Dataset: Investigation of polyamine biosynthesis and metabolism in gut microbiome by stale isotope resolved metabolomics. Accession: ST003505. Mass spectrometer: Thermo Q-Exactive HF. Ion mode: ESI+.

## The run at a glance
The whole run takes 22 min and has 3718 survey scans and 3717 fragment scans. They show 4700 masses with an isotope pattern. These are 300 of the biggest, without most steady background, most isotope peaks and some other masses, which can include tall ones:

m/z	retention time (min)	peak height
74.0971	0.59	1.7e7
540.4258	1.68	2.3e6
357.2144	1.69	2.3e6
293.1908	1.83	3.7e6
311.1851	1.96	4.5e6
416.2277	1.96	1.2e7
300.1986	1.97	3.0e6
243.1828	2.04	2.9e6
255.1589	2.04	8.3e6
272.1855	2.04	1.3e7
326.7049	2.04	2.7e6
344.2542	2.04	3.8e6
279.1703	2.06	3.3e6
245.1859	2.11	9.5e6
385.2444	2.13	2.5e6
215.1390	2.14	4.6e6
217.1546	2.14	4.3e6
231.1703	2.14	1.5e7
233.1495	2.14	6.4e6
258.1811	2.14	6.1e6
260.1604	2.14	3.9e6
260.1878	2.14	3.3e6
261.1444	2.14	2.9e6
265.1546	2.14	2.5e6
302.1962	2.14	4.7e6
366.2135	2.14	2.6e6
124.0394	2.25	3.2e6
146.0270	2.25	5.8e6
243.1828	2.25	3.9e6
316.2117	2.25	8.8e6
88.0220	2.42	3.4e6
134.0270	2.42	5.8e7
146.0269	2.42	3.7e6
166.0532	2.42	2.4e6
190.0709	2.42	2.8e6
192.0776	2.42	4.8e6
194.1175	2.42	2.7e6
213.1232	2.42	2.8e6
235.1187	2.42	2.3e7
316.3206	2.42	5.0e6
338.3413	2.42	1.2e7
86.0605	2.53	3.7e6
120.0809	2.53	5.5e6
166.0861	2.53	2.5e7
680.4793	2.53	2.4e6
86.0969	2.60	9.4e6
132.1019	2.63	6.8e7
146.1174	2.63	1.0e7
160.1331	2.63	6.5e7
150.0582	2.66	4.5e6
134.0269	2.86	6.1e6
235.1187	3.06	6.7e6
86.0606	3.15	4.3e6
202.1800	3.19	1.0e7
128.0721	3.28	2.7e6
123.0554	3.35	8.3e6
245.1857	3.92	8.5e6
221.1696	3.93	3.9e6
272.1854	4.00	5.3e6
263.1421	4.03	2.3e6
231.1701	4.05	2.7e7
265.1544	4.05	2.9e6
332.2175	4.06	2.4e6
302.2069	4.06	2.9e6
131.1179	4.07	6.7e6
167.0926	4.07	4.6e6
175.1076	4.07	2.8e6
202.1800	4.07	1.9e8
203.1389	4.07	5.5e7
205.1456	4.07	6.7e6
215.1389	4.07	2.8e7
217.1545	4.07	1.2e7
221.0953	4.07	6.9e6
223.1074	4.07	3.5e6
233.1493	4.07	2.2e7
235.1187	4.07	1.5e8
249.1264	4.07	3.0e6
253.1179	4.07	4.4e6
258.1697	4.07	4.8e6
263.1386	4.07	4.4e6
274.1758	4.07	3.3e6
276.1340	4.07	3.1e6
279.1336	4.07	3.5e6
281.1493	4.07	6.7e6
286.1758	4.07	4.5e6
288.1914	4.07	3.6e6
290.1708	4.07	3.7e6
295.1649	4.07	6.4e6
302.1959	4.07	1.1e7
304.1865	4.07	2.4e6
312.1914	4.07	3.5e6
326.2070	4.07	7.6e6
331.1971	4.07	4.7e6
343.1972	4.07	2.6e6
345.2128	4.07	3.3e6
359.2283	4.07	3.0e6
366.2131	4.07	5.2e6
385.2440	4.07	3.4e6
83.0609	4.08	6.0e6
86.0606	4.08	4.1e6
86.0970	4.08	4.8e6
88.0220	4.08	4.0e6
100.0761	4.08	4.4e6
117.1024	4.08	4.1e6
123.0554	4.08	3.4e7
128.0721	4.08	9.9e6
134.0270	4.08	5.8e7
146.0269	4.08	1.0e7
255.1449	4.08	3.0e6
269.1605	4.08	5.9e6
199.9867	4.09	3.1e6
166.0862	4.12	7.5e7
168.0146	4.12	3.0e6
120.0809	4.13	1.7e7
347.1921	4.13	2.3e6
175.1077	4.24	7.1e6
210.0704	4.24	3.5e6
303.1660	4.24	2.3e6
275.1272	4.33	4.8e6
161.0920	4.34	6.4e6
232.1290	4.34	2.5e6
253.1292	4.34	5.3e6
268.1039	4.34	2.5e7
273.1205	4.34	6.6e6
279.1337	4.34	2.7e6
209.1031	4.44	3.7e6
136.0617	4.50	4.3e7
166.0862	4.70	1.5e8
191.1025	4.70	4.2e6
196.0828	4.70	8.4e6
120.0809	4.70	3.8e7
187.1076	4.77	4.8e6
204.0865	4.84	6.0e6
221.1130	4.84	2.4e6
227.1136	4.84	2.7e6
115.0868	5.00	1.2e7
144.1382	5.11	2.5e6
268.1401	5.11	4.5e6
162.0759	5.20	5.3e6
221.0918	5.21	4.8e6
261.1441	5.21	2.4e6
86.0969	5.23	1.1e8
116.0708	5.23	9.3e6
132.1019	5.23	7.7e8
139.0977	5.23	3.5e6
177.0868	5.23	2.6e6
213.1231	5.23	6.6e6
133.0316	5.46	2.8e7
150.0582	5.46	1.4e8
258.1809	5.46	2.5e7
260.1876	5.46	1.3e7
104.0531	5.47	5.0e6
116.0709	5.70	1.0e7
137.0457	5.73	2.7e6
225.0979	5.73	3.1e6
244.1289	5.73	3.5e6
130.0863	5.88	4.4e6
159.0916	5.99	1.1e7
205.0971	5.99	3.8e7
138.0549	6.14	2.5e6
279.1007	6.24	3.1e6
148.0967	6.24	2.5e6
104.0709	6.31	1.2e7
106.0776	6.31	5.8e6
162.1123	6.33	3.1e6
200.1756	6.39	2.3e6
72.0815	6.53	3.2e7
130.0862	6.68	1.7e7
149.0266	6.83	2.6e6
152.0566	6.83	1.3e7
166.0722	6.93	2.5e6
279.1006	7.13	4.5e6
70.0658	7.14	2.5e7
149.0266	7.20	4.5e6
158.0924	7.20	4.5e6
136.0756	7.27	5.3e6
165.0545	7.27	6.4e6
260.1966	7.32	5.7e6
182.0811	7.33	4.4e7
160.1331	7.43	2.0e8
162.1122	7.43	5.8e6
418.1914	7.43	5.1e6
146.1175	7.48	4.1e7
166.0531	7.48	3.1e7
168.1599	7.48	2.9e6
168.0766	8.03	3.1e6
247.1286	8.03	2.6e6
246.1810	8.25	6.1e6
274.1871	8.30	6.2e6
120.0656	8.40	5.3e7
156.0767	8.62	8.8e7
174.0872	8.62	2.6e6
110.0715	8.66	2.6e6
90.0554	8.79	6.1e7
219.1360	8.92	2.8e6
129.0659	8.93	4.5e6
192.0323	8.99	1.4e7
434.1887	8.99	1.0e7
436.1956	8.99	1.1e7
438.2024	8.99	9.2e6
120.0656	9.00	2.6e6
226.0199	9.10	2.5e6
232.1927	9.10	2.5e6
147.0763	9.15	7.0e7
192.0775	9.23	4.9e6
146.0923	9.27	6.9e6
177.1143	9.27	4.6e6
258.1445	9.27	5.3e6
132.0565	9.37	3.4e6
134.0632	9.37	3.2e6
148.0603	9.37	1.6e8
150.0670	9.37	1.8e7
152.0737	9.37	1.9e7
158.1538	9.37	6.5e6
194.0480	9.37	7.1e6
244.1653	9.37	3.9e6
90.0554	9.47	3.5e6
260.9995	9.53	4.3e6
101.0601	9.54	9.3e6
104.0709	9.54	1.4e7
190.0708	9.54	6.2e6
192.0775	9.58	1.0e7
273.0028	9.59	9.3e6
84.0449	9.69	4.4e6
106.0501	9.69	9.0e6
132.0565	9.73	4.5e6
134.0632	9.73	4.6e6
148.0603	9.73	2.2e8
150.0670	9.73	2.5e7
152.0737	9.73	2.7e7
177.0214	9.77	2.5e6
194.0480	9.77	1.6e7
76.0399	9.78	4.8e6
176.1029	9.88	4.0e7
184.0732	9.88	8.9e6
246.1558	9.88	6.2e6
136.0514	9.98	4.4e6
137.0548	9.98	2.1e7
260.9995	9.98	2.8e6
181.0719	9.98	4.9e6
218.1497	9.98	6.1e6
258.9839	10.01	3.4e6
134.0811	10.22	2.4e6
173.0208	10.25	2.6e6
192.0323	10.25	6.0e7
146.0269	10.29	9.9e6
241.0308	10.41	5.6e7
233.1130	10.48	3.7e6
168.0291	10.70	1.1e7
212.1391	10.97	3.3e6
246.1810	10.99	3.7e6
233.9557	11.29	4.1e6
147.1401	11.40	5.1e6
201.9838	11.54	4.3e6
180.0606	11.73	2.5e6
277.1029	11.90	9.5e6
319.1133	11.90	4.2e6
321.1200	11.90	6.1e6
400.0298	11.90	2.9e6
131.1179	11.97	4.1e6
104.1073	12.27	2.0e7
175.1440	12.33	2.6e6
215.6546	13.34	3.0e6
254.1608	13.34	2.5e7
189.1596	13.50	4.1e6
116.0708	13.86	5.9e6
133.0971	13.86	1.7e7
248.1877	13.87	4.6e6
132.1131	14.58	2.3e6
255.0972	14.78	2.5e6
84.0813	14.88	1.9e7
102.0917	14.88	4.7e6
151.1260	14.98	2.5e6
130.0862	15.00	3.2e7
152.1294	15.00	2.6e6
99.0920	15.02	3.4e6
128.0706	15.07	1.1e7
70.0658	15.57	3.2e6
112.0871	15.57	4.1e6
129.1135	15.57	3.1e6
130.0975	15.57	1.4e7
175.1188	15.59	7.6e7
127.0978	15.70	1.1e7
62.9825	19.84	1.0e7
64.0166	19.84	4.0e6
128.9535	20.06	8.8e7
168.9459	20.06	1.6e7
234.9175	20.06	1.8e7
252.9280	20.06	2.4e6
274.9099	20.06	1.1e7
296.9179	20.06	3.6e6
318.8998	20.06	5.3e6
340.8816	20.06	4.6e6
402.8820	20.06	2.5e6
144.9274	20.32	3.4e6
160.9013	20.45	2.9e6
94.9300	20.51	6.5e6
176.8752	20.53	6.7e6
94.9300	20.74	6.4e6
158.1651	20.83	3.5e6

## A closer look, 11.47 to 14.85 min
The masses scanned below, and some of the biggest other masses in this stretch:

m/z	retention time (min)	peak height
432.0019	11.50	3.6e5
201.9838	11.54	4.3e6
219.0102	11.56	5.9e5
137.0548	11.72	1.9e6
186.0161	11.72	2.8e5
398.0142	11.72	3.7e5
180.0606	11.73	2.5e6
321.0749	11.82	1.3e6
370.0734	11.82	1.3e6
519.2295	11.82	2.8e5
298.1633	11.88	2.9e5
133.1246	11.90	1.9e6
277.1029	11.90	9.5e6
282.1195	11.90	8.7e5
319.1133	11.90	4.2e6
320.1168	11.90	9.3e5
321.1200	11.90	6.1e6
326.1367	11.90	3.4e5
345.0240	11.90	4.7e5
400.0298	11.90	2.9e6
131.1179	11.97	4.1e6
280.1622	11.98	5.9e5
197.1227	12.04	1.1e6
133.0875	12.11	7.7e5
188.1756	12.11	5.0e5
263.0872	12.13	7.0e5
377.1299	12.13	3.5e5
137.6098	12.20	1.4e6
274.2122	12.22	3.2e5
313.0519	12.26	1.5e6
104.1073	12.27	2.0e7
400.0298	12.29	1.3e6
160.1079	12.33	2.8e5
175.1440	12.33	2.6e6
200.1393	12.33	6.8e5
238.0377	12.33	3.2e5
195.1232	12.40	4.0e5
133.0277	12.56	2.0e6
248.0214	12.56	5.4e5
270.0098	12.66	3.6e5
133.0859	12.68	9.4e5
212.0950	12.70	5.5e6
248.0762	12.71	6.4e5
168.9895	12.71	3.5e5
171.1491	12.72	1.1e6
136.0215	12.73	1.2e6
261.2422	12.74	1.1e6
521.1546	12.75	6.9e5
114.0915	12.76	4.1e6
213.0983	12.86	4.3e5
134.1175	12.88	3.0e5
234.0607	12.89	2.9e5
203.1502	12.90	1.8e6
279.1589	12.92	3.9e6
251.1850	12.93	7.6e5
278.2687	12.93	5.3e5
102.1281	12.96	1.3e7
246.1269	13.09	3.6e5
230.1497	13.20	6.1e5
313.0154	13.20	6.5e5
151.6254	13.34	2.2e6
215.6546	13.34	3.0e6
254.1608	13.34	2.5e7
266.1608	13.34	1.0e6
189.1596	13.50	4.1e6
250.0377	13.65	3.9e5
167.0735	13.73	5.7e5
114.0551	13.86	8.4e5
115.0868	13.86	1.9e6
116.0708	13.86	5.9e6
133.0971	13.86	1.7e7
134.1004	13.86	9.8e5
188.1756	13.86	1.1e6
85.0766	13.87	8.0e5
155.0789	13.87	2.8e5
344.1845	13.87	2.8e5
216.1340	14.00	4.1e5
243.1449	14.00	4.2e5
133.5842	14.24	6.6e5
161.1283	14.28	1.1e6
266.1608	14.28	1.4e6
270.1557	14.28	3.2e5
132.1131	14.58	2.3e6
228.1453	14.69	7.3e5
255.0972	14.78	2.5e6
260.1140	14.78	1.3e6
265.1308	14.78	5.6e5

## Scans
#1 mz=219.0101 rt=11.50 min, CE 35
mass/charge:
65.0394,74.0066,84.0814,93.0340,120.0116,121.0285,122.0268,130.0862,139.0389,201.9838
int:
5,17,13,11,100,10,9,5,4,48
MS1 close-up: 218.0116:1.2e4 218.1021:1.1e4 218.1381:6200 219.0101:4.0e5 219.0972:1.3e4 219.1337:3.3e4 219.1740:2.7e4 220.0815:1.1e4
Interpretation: Ion formula C3H11N2O5S2+; adduct and structure open. Confidence 0.92. Class: Carboxylic acids and derivatives.
Assigned peaks:
74.0066 C2H4NS+
120.0116 C3H6NO2S+
122.0268 C3H8NO2S+ (H3NO3S lost)
201.9838 C3H8NO5S2+ (NH3 lost)

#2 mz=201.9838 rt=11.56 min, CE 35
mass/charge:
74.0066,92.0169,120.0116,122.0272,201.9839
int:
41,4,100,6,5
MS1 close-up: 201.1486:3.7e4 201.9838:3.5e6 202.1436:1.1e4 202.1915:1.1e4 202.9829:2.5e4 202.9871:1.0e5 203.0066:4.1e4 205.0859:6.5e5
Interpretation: Cysteine-S-sulfate, C3H7NO5S2, [M+H]+, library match (level 2). SMILES NC(CSS(=O)(=O)O)C(=O)O. Class: Organic acids and derivatives > Carboxylic acids and derivatives.
Assigned peaks:
74.0066 C2H4NS+
92.0169 C2H6NOS+
120.0116 C3H6NO2S+ (H2O3S lost)
122.0272 C3H8NO2S+ (SO3 lost)
201.9839 precursor

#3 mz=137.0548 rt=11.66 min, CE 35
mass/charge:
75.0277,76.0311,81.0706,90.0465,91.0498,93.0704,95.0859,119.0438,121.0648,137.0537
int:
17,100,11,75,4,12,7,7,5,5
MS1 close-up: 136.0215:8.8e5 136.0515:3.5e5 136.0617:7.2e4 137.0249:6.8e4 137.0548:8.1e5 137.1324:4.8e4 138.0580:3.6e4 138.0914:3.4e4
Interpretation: No annotation.

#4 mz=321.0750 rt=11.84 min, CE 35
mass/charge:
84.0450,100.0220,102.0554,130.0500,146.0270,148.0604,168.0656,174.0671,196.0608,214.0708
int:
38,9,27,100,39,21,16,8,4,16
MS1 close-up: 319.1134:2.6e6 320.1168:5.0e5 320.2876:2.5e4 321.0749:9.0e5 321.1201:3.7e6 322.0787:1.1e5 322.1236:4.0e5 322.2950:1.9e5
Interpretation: Ion formula C11H17N2O7S+; adduct and structure open. Confidence 0.96. Class: Carboxylic acids and derivatives.
Assigned peaks:
84.0450 C4H6NO+
100.0220 C4H6NS+
102.0554 C4H8NO2+
130.0500 C5H8NO3+
146.0270 C5H8NO2S+
148.0604 C5H10NO4+
168.0656 C8H10NO3+
214.0708 C9H12NO5+

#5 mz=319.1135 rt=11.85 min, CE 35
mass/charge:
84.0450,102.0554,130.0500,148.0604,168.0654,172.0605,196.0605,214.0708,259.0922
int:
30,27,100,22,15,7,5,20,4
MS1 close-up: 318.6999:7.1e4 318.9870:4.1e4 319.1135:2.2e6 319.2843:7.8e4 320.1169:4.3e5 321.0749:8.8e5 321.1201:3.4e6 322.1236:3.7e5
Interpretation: Likely formula C12H18N2O8 ([M+H]+, ion C12H19N2O8+). Confidence 0.99. Class: Carboxylic acids and derivatives.
Structure candidates for C12H18N2O8 [M+H]+, most likely first:
CC(=O)NC(CCC(=O)NC(CCC(=O)O)C(=O)O)C(=O)O (in silico) (0.19)
CC(=O)NC(CCC(=O)O)C(=O)NC(CCC(=O)O)C(=O)O (0.04)
something else (0.77)
Assigned peaks:
84.0450 C4H6NO+
102.0554 C4H8NO2+
130.0500 C5H8NO3+
148.0604 C5H10NO4+
168.0654 C8H10NO3+
172.0605 C7H10NO4+
196.0605 C9H10NO4+
214.0708 C9H12NO5+

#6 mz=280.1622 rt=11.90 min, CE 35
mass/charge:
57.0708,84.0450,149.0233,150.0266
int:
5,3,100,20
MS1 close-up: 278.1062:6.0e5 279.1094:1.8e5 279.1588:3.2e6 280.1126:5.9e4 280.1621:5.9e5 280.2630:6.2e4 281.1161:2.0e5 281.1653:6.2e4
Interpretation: Tentatively Dibutyl phthalate, CCCCOC(=O)c1ccccc1C(=O)OCCCC or a related isomer (C16H22O4, [M+H]+). Confidence 0.52. Class: Benzene and substituted derivatives. What was isolated is the M+1 isotope of that ion.

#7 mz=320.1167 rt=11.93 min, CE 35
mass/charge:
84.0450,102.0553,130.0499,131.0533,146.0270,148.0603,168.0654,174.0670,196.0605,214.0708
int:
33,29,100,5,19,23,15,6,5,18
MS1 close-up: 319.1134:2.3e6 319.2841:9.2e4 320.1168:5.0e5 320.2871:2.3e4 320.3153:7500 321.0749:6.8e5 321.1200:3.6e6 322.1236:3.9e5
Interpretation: Likely formula C12H18N2O8 ([M+H]+, ion C12H19N2O8+). Confidence 0.91. Class: Carboxylic acids and derivatives. What was isolated is the M+1 isotope of that ion.

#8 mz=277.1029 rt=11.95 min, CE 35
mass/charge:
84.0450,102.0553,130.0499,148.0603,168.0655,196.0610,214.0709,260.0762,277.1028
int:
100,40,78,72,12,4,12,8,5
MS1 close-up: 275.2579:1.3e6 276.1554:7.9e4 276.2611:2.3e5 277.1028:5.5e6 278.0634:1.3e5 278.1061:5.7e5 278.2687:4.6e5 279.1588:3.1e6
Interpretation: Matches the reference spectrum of .gamma.-Glutamyl-L-glutamic Acid. Formula C10H16N2O7, ion [M+H]+, structure NC(CCC(=O)NC(CCC(=O)O)C(=O)O)C(=O)O. Compound class: Carboxylic acids and derivatives.
Assigned peaks:
84.0450 C4H6NO+
102.0553 C4H8NO2+ (piece *CCC(N)C(=O)O)
130.0499 C5H8NO3+ (piece *C(=O)CCC(N)C(=O)O)
148.0603 C5H10NO4+ (piece *NC(CCC(=O)O)C(=O)O)
168.0655 C8H10NO3+
196.0610 C9H10NO4+
214.0709 C9H12NO5+ (CH5NO2 lost)
277.1028 precursor

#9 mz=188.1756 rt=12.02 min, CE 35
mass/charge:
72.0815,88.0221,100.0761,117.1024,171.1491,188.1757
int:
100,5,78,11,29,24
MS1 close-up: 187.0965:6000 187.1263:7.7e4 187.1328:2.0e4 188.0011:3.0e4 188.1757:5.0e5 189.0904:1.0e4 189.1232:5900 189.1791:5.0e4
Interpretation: [M+H]+ of C9H21N3O; probably N8-Acetylspermidine, CC(=O)NCCCCNCCCN or a near isomer. Confidence 0.71. Class: Carboximidic acids and derivatives.
Assigned peaks:
72.0815 C4H10N+
100.0761 C5H10NO+ (C4H12N2 lost)
117.1024 C5H13N2O+ (C4H9N lost)
171.1491 C9H19N2O+ (NH3 lost)
188.1757 precursor

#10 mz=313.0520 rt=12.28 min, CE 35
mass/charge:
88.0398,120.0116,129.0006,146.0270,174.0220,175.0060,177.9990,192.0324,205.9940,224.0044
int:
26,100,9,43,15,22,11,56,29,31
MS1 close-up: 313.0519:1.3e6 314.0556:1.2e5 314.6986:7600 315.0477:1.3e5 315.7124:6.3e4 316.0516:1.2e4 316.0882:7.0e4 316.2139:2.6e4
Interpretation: Likely formula C9H16N2O6S2 ([M+H]+, ion C9H17N2O6S2+). Confidence 1.00. Class: Carboxylic acids and derivatives.
Assigned peaks:
88.0398 C3H6NO2+
120.0116 C3H6NO2S+
129.0006 C5H5O2S+
146.0270 C5H8NO2S+
174.0220 C6H8NO3S+
175.0060 C6H7O4S+
177.9990 C5H8NO2S2+
192.0324 C6H10NO4S+
205.9940 C6H8NO3S2+
224.0044 C6H10NO4S2+ (C3H7NO2 lost)

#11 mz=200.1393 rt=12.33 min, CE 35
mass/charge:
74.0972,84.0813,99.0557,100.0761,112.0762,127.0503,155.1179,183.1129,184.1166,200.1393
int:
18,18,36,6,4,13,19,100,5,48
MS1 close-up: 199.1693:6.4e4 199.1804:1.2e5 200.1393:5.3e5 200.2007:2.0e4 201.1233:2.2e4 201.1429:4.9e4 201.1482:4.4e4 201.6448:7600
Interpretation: Ion formula C9H18N3O2+; adduct and structure open. Confidence 0.99. Class: Carboxylic acids and derivatives.
Structure candidates for C9H17N3O2 [M+H]+, most likely first:
3-(4-aminobutyl)-6-methylpiperazine-2,5-dione, CC1NC(=O)C(CCCCN)NC1=O (0.27)
something else (0.73)
Assigned peaks:
74.0972 C4H12N+
84.0813 C5H10N+
99.0557 C4H7N2O+
100.0761 C5H10NO+
112.0762 C6H10NO+ (C3H8N2O lost)
127.0503 C5H7N2O2+ (C4H11N lost)
155.1179 C8H15N2O+ (CH3NO lost)
183.1129 C9H15N2O2+ (NH3 lost)
200.1393 precursor

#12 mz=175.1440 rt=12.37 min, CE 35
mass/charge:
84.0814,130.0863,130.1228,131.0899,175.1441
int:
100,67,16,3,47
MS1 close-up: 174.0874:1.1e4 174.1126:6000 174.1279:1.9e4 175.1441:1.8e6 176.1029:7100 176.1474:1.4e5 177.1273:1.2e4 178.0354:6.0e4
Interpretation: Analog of N-Methyllysine (CNCCCCC(N)C(=O)O); mass difference +14.0157, +CH2. That gives C8H18N2O2 ([M+H]+). Most simply one more CH2 (methylated form or homolog), position undetermined.
Assigned peaks:
84.0814 C5H10N+ (C3H9NO2 lost)
130.0863 C6H12NO2+ (C2H7N lost)
130.1228 C7H16NO+ (CH3NO lost)
175.1441 precursor

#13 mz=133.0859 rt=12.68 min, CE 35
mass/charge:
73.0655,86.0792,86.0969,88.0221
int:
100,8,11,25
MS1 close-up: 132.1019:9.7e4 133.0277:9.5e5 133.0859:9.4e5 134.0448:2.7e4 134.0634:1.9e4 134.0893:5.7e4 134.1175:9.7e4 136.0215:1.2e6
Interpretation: Losses from the precursor: C2H4O2 to 73.0655. The spectrum may be mixed.

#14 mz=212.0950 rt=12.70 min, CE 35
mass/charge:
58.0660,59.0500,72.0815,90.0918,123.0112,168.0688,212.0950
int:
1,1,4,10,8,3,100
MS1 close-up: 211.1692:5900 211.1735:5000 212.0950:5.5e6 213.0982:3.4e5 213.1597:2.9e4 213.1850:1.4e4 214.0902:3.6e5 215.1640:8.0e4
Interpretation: Ion formula C7H18NO4S+; adduct and structure open. Confidence 1.00. Class: Organic sulfonic acids and derivatives.
Assigned peaks:
58.0660 C3H8N+
59.0500 C3H7O+
72.0815 C4H10N+
90.0918 C4H12NO+
123.0112 C3H7O3S+ (C4H11NO lost)
168.0688 C5H14NO3S+ (C2H4O lost)
212.0950 precursor

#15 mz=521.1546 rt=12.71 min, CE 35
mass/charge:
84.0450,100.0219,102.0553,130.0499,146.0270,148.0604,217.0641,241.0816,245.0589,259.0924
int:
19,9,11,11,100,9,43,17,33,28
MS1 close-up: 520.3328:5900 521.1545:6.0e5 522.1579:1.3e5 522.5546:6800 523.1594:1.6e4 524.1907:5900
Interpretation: Small ions: 130.0499 C5H8NO3+, 102.0553 C4H8NO2+, 84.0450 C4H6NO+. Commonly read as 84.0450 (glutamate or glutamine fragment), though other structures fit.

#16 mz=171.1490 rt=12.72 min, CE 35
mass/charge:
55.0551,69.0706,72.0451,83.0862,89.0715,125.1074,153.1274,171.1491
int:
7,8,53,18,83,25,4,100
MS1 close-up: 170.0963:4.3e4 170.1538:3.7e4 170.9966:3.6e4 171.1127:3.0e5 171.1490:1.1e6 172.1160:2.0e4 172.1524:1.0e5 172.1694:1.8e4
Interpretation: Likely formula C9H18N2O ([M+H]+, ion C9H19N2O+). Confidence 0.87.
Structure candidates for C9H18N2O [M+H]+, most likely first:
3-Cyclohexyl-1,1-dimethylurea, CN(C)C(=O)NC1CCCCC1 (0.27)
something else (0.73)
Assigned peaks:
55.0551 C4H7+
69.0706 C5H9+
72.0451 C3H6NO+ (C6H13N lost)
83.0862 C6H11+ (C3H8N2O lost)
89.0715 C3H9N2O+ (C6H10 lost)
125.1074 C7H13N2+ (C2H6O lost)
171.1491 precursor

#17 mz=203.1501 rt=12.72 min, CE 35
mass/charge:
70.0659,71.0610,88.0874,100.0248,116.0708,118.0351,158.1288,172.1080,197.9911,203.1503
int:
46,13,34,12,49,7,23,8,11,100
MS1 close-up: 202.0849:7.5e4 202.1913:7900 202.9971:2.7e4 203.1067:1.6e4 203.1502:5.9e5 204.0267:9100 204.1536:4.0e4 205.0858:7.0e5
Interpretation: Tentatively Symmetric dimethylarginine, CN=C(NC)NCCCC(N)C(=O)O (C8H18N4O2, [M+H]+). Confidence 0.52. Class: Carboxylic acids and derivatives.
Structure candidates for C8H18N4O2 [M+H]+, most likely first:
Symmetric dimethylarginine, CN=C(NC)NCCCC(N)C(=O)O (0.52)
N,N-dimethylarginine, [H]N=C(NCCCC(N)C(=O)O)N(C)C (0.12)
something else (0.36)
Assigned peaks:
70.0659 C4H8N+
71.0610 C3H7N2+
88.0874 C3H10N3+
116.0708 C5H10NO2+ (C3H9N3 lost)
158.1288 C7H16N3O+ (CH3NO lost)
172.1080 C7H14N3O2+ (CH5N lost)
203.1503 precursor

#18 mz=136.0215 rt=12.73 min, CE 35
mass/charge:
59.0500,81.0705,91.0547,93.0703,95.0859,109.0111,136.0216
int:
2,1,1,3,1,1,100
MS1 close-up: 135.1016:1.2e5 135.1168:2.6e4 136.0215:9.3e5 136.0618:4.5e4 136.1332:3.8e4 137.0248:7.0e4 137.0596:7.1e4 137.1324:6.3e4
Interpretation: Best ion formula, uncertain: C7H6NS+. This spectrum alone may not be enough to confirm it.

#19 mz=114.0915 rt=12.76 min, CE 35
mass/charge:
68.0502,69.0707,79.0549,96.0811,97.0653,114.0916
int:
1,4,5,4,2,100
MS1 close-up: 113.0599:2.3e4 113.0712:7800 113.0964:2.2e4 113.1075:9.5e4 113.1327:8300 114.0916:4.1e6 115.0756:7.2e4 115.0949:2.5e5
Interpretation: [M+H]+ of C6H11NO, probably Caprolactam, OC1=NCCCCC1. Confidence 0.72.
Structure candidates for C6H11NO [M+H]+, most likely first:
Caprolactam, OC1=NCCCCC1 (0.72)
something else (0.28)
Assigned peaks:
68.0502 C4H6N+ (C2H6O lost)
69.0707 C5H9+ (CH3NO lost)
79.0549 C6H7+ (H2O + NH3 lost)
96.0811 C6H10N+ (H2O lost)
97.0653 C6H9O+ (NH3 lost)
114.0916 precursor

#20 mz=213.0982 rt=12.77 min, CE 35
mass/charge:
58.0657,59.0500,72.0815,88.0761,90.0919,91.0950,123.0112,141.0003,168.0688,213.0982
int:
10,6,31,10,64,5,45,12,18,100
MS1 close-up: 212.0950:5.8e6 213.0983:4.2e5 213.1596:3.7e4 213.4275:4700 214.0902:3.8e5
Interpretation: Ion formula C7H18NO4S+; adduct and structure open. Confidence 0.98. Class: Organic sulfonic acids and derivatives. What was isolated is the M+1 isotope of that ion.

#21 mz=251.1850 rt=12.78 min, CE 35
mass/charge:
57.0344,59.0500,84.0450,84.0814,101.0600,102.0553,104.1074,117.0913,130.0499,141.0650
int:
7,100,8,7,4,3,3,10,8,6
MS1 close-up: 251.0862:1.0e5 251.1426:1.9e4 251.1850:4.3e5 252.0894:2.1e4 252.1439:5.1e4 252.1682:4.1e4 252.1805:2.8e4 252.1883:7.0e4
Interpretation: Likely formula C12H26O5 ([M+H]+, ion C12H27O5+). Confidence 0.93. Class: Organooxygen compounds. A better scan would help confirm this.
Structure candidates for C12H26O5 [M+H]+, most likely first:
Tetrapropylene glycol, CC(O)COC(C)COC(C)COC(C)CO (0.48)
CC(O)COCC(C)OC(C)COCC(C)O (0.06)
1-[2-[2-(2-hydroxypropoxy)propoxy]propoxy]propan-2-ol, CC(O)COCC(C)OCC(C)OCC(C)O (0.05)
3-[3-[3-(3-hydroxypropoxy)propoxy]propoxy]propan-1-ol, OCCCOCCCOCCCOCCCO (0.03)
something else (0.38)
Assigned peaks:
57.0344 C3H5O+
59.0500 C3H7O+
101.0600 C5H9O2+
117.0913 C6H13O2+

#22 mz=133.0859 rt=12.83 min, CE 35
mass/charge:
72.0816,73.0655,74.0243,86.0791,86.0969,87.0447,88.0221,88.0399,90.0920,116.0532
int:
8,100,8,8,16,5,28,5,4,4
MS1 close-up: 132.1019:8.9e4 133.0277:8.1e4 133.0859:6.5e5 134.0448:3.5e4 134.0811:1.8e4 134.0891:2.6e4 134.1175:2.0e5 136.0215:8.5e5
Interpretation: Losses from the precursor: C2H4O2 to 73.0655. Small ions: 88.0399 C3H6NO2+, 74.0243 C2H4NO2+.

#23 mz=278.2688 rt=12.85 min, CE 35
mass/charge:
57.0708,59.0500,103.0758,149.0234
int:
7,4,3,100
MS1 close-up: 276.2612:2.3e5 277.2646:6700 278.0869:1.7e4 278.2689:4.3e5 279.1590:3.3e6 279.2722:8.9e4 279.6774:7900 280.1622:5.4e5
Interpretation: Ion formula C15H36NO3+; adduct and structure open. This ion alone may not settle the call.

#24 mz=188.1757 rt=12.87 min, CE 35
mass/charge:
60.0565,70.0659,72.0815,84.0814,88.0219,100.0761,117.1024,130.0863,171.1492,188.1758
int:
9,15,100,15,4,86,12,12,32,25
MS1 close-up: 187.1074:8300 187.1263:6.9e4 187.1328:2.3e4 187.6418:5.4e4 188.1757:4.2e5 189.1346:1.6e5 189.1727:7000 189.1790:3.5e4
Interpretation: [M+H]+ of C9H21N3O; probably N1-Acetylspermidine, CC(=O)NCCCNCCCCN or a near isomer. Confidence 0.72. Class: Carboximidic acids and derivatives.
Structure candidates for C9H21N3O [M+H]+, most likely first:
N1-Acetylspermidine, CC(=O)NCCCNCCCCN (0.44)
something else (0.56)
Assigned peaks:
70.0659 C4H8N+
72.0815 C4H10N+
84.0814 C5H10N+
100.0761 C5H10NO+ (C4H12N2 lost)
117.1024 C5H13N2O+ (C4H9N lost)
171.1492 C9H19N2O+ (NH3 lost)
188.1758 precursor

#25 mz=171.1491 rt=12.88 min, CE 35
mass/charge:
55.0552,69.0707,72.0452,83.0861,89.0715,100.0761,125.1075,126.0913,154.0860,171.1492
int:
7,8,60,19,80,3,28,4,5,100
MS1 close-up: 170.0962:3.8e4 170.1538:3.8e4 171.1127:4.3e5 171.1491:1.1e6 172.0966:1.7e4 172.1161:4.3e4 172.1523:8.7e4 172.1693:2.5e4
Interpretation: Likely formula C9H18N2O ([M+H]+, ion C9H19N2O+). Confidence 0.87.
Structure candidates for C9H18N2O [M+H]+, most likely first:
3-Cyclohexyl-1,1-dimethylurea, CN(C)C(=O)NC1CCCCC1 (0.27)
something else (0.73)
Assigned peaks:
55.0552 C4H7+
69.0707 C5H9+
72.0452 C3H6NO+ (C6H13N lost)
83.0861 C6H11+ (C3H8N2O lost)
89.0715 C3H9N2O+ (C6H10 lost)
100.0761 C5H10NO+ (C4H9N lost)
125.1075 C7H13N2+ (C2H6O lost)
126.0913 C7H12NO+ (C2H7N lost)
171.1492 precursor

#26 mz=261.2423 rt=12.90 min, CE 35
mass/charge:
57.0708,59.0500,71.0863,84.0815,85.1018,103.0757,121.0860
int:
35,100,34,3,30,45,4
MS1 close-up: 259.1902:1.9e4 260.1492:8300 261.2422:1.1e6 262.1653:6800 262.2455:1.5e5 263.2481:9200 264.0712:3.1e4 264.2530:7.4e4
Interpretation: Likely formula C15H32O3 ([M+H]+, ion C15H33O3+). Confidence 0.97. Class: Organooxygen compounds.
Structure candidates for C15H32O3 [M+H]+, most likely first:
1-[2-(2-methoxyethoxy)ethoxy]decane, CCCCCCCCCCOCCOCCOC (0.41)
something else (0.59)
Assigned peaks:
57.0708 C4H9+
59.0500 C3H7O+
71.0863 C5H11+
85.1018 C6H13+
103.0757 C5H11O2+

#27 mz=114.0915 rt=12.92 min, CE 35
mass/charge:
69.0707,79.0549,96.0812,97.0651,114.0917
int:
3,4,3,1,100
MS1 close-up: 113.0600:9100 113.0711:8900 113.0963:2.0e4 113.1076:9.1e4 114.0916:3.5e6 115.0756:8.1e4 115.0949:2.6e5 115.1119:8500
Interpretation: Likely formula C6H11NO ([M+H]+, ion C6H12NO+). Confidence 0.89.
Structure candidates for C6H11NO [M+H]+, most likely first:
Caprolactam, OC1=NCCCCC1 (0.36)
something else (0.64)
Assigned peaks:
69.0707 C5H9+ (CH3NO lost)
79.0549 C6H7+ (H2O + NH3 lost)
96.0812 C6H10N+ (H2O lost)
97.0651 C6H9O+ (NH3 lost)
114.0917 precursor

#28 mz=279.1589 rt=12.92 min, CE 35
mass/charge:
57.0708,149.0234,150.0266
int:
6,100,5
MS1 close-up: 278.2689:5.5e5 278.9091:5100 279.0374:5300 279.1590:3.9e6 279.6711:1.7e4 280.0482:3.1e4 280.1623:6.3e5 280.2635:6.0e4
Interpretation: Tentatively Dibutyl phthalate, CCCCOC(=O)c1ccccc1C(=O)OCCCC or a related isomer (C16H22O4, [M+H]+). Confidence 0.55. Class: Benzene and substituted derivatives.
Assigned peaks:
57.0708 C4H9+
149.0234 C8H5O3+

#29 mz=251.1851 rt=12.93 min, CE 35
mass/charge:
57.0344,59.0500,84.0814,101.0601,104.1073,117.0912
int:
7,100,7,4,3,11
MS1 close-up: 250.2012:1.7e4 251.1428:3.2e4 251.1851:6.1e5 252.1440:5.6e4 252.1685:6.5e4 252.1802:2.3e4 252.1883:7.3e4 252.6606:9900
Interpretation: Tentatively Tetrapropylene glycol, CC(O)COC(C)COC(C)COC(C)CO or a related isomer (C12H26O5, [M+H]+). Confidence 0.51. Class: Organooxygen compounds.
Structure candidates for C12H26O5 [M+H]+, most likely first:
Tetrapropylene glycol, CC(O)COC(C)COC(C)COC(C)CO (0.32)
CC(O)COCC(C)OC(C)COCC(C)O (0.07)
1-[2-[2-(2-hydroxypropoxy)propoxy]propoxy]propan-2-ol, CC(O)COCC(C)OCC(C)OCC(C)O (0.06)
3-[3-[3-(3-hydroxypropoxy)propoxy]propoxy]propan-1-ol, OCCCOCCCOCCCOCCCO (0.04)
something else (0.51)
Assigned peaks:
57.0344 C3H5O+
59.0500 C3H7O+
117.0912 C6H13O2+

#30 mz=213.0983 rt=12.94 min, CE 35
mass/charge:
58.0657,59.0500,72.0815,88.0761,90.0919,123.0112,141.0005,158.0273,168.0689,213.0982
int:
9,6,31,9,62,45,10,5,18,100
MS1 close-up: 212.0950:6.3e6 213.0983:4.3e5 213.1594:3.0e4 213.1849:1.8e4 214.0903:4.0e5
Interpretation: Ion formula C7H18NO4S+; adduct and structure open. Confidence 0.98. Class: Organic sulfonic acids and derivatives. What was isolated is the M+1 isotope of that ion.

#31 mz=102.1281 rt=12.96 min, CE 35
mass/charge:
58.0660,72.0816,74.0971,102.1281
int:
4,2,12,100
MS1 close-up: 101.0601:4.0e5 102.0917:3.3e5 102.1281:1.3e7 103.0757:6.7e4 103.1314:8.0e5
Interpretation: [M+H]+ of C6H15N, probably Triethylamine, CCN(CC)CC. Confidence 0.77. Class: Organonitrogen compounds.
Structure candidates for C6H15N [M+H]+, most likely first:
Triethylamine, CCN(CC)CC (0.77)
something else (0.23)
Assigned peaks:
58.0660 C3H8N+ (C3H8 lost)
72.0816 C4H10N+ (C2H6 lost)
74.0971 C4H12N+ (C2H4 lost)
102.1281 precursor

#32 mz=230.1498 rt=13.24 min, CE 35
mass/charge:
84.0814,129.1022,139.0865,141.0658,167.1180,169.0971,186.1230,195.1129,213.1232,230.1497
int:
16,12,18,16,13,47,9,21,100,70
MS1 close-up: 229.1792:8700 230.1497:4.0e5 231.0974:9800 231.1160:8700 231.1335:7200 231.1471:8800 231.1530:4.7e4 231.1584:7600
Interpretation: Likely formula C10H19N3O3 ([M+H]+, ion C10H20N3O3+). Confidence 0.88.
Structure candidates for C10H19N3O3 [M+H]+, most likely first:
CC(O)C1NC(=O)C(CCCCN)NC1=O (in silico) (0.15)
something else (0.85)
Assigned peaks:
84.0814 C5H10N+
129.1022 C6H13N2O+
139.0865 C7H11N2O+ (C3H9NO2 lost)
141.0658 C6H9N2O2+ (C4H11NO lost)
167.1180 C9H15N2O+ (CH5NO2 lost)
169.0971 C8H13N2O2+ (C2H7NO lost)
195.1129 C10H15N2O2+ (H2O + NH3 lost)
213.1232 C10H17N2O3+ (NH3 lost)
230.1497 precursor

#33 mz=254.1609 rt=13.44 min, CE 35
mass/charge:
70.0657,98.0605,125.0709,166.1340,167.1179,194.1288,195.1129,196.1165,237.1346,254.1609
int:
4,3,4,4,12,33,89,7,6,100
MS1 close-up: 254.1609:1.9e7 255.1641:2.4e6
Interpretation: Tentatively Verpacamide A, NC(N)=NCCCC1NC(=O)C2CCCN2C1=O or a related isomer (C11H19N5O2, [M+H]+). Confidence 0.60. Class: Carboxylic acids and derivatives.
Assigned peaks:
70.0657 C4H8N+
125.0709 C6H9N2O+
166.1340 C9H16N3+ (C2H4N2O2 lost)
167.1179 C9H15N2O+ (C2H5N3O lost)
194.1288 C10H16N3O+ (CH4N2O lost)
195.1129 C10H15N2O2+ (CH5N3 lost)
237.1346 C11H17N4O2+ (NH3 lost)
254.1609 precursor

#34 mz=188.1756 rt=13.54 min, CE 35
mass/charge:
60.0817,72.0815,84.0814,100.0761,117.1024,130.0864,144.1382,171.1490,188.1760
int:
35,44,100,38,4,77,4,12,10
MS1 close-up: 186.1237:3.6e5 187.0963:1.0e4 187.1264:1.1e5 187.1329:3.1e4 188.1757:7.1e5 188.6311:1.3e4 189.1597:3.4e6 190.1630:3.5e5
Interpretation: Tentatively N1-Acetylspermidine, CC(=O)NCCCNCCCCN (C9H21N3O, [M+H]+). Confidence 0.62. Class: Carboximidic acids and derivatives.
Structure candidates for C9H21N3O [M+H]+, most likely first:
N1-Acetylspermidine, CC(=O)NCCCNCCCCN (0.62)
something else (0.38)
Assigned peaks:
60.0817 C3H10N+
72.0815 C4H10N+
84.0814 C5H10N+
100.0761 C5H10NO+ (C4H12N2 lost)
144.1382 C8H18NO+ (CH4N2 lost)
171.1490 C9H19N2O+ (NH3 lost)
188.1760 precursor

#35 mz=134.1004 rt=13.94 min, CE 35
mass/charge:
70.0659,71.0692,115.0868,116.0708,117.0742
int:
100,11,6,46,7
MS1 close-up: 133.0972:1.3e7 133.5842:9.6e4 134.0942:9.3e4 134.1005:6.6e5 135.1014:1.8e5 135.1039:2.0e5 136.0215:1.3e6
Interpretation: [M+H]+ of C5H12N2O2, probably Ornithine, NCCCC(N)C(=O)O. Confidence 0.77. Class: Carboxylic acids and derivatives. What was isolated is the M+1 isotope of that ion.

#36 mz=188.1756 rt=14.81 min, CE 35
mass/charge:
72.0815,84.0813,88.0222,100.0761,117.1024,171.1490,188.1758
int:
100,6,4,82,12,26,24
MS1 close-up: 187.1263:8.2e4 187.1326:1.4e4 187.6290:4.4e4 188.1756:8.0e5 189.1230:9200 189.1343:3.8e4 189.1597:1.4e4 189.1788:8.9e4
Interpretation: [M+H]+ of C9H21N3O; probably N8-Acetylspermidine, CC(=O)NCCCCNCCCN or a near isomer. Confidence 0.72. Class: Carboximidic acids and derivatives.
Assigned peaks:
72.0815 C4H10N+
84.0813 C5H10N+
100.0761 C5H10NO+ (C4H12N2 lost)
117.1024 C5H13N2O+ (C4H9N lost)
171.1490 C9H19N2O+ (NH3 lost)
188.1758 precursor

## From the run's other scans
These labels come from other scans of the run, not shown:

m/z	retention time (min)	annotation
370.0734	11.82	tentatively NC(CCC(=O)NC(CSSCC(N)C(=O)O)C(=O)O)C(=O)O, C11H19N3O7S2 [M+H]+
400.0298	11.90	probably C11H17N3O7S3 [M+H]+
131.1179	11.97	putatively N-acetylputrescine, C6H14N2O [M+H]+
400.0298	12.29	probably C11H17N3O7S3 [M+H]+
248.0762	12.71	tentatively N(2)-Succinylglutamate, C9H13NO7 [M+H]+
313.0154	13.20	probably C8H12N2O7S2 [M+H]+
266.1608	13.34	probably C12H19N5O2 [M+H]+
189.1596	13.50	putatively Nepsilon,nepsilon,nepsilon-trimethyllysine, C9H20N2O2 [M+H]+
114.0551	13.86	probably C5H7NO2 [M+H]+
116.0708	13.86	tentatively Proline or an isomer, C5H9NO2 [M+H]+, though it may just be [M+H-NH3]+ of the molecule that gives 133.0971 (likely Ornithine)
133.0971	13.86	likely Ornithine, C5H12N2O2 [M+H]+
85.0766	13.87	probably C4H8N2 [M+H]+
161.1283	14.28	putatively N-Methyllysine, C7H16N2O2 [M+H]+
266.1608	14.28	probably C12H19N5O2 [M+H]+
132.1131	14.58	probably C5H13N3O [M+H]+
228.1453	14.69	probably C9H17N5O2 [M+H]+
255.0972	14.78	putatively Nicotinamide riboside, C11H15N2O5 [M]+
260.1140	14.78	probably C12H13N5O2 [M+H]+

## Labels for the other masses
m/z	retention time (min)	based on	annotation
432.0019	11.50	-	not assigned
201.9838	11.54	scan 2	putatively Cysteine-S-sulfate, C3H7NO5S2 [M+H]+
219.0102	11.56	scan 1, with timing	probably [M+NH4]+ of the molecule that gives 201.9838 (putatively Cysteine-S-sulfate)
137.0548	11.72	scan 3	not assigned
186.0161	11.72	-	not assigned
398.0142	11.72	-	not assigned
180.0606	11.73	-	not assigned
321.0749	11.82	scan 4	C11H17N2O7S+
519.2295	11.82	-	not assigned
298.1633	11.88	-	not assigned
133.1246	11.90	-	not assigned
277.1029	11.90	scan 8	putatively .gamma.-Glutamyl-L-glutamic Acid, C10H16N2O7 [M+H]+
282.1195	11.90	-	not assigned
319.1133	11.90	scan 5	probably C12H18N2O8 [M+H]+
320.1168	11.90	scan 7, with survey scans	probably an isotope peak of 319.1133
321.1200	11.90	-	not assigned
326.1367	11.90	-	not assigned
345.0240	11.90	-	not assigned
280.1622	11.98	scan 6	perhaps an isotope peak of C16H23O4+
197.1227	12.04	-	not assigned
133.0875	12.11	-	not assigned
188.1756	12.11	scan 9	likely N8-Acetylspermidine or an isomer, C9H21N3O [M+H]+
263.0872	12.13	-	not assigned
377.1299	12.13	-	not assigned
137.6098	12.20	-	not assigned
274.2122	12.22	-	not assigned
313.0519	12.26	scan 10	probably C9H16N2O6S2 [M+H]+
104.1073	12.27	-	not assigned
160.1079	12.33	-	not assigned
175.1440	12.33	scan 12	probably C8H18N2O2 [M+H]+
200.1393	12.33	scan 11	C9H18N3O2+
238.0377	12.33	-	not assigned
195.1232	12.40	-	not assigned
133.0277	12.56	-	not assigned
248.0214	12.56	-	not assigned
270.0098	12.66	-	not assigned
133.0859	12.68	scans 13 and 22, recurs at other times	not assigned (perhaps background, or a peak's tail)
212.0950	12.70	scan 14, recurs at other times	C7H18NO4S+ (perhaps background, or a peak's tail)
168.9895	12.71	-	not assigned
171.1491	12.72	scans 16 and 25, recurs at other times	probably C9H18N2O [M+H]+ (perhaps background, or a peak's tail)
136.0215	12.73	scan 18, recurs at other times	tentatively C7H6NS+ (perhaps background, or a peak's tail)
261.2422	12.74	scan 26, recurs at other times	probably C15H32O3 [M+H]+ (perhaps background, or a peak's tail)
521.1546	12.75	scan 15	not assigned
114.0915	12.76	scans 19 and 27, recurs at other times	likely Caprolactam, C6H11NO [M+H]+, usually a lab contaminant (perhaps background, or a peak's tail)
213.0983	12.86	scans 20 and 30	perhaps an isotope peak of C7H18NO4S+
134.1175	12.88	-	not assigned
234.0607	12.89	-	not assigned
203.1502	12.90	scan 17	tentatively Symmetric dimethylarginine, C8H18N4O2 [M+H]+
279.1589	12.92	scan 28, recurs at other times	tentatively Dibutyl phthalate or an isomer, C16H22O4 [M+H]+, usually a lab contaminant (perhaps background, or a peak's tail)
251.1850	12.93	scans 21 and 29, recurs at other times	tentatively Tetrapropylene glycol or an isomer, C12H26O5 [M+H]+, usually a lab contaminant (perhaps background, or a peak's tail)
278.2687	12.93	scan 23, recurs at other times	probably C15H36NO3+ (perhaps background, or a peak's tail)
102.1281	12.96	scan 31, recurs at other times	likely Triethylamine, C6H15N [M+H]+, usually a lab contaminant (perhaps background, or a peak's tail)
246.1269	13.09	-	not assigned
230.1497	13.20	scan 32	probably C10H19N3O3 [M+H]+
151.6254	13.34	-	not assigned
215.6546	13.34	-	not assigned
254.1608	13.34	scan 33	tentatively Verpacamide A or an isomer, C11H19N5O2 [M+H]+
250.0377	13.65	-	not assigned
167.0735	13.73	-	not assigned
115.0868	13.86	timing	probably [M+H-H2O]+ of the molecule that gives 133.0971 (likely Ornithine)
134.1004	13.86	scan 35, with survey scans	probably an isotope peak of 133.0971
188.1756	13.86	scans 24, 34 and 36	likely N1-Acetylspermidine or an isomer, C9H21N3O [M+H]+
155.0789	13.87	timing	probably [M+Na]+ of the molecule that gives 133.0971 (likely Ornithine)
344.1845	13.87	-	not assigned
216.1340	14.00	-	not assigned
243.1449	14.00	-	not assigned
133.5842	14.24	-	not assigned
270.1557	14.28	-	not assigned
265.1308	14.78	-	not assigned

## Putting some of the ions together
- At 11.54 min, 2 masses probably come from one molecule, putatively Cysteine-S-sulfate (C3H7NO5S2): 201.9838 [M+H]+ and 219.0102 [M+NH4]+.
- At 13.86 min, 3 masses probably come from one molecule, likely Ornithine (C5H12N2O2): 133.0971 [M+H]+, 155.0789 [M+Na]+ and 115.0868 [M+H-H2O]+.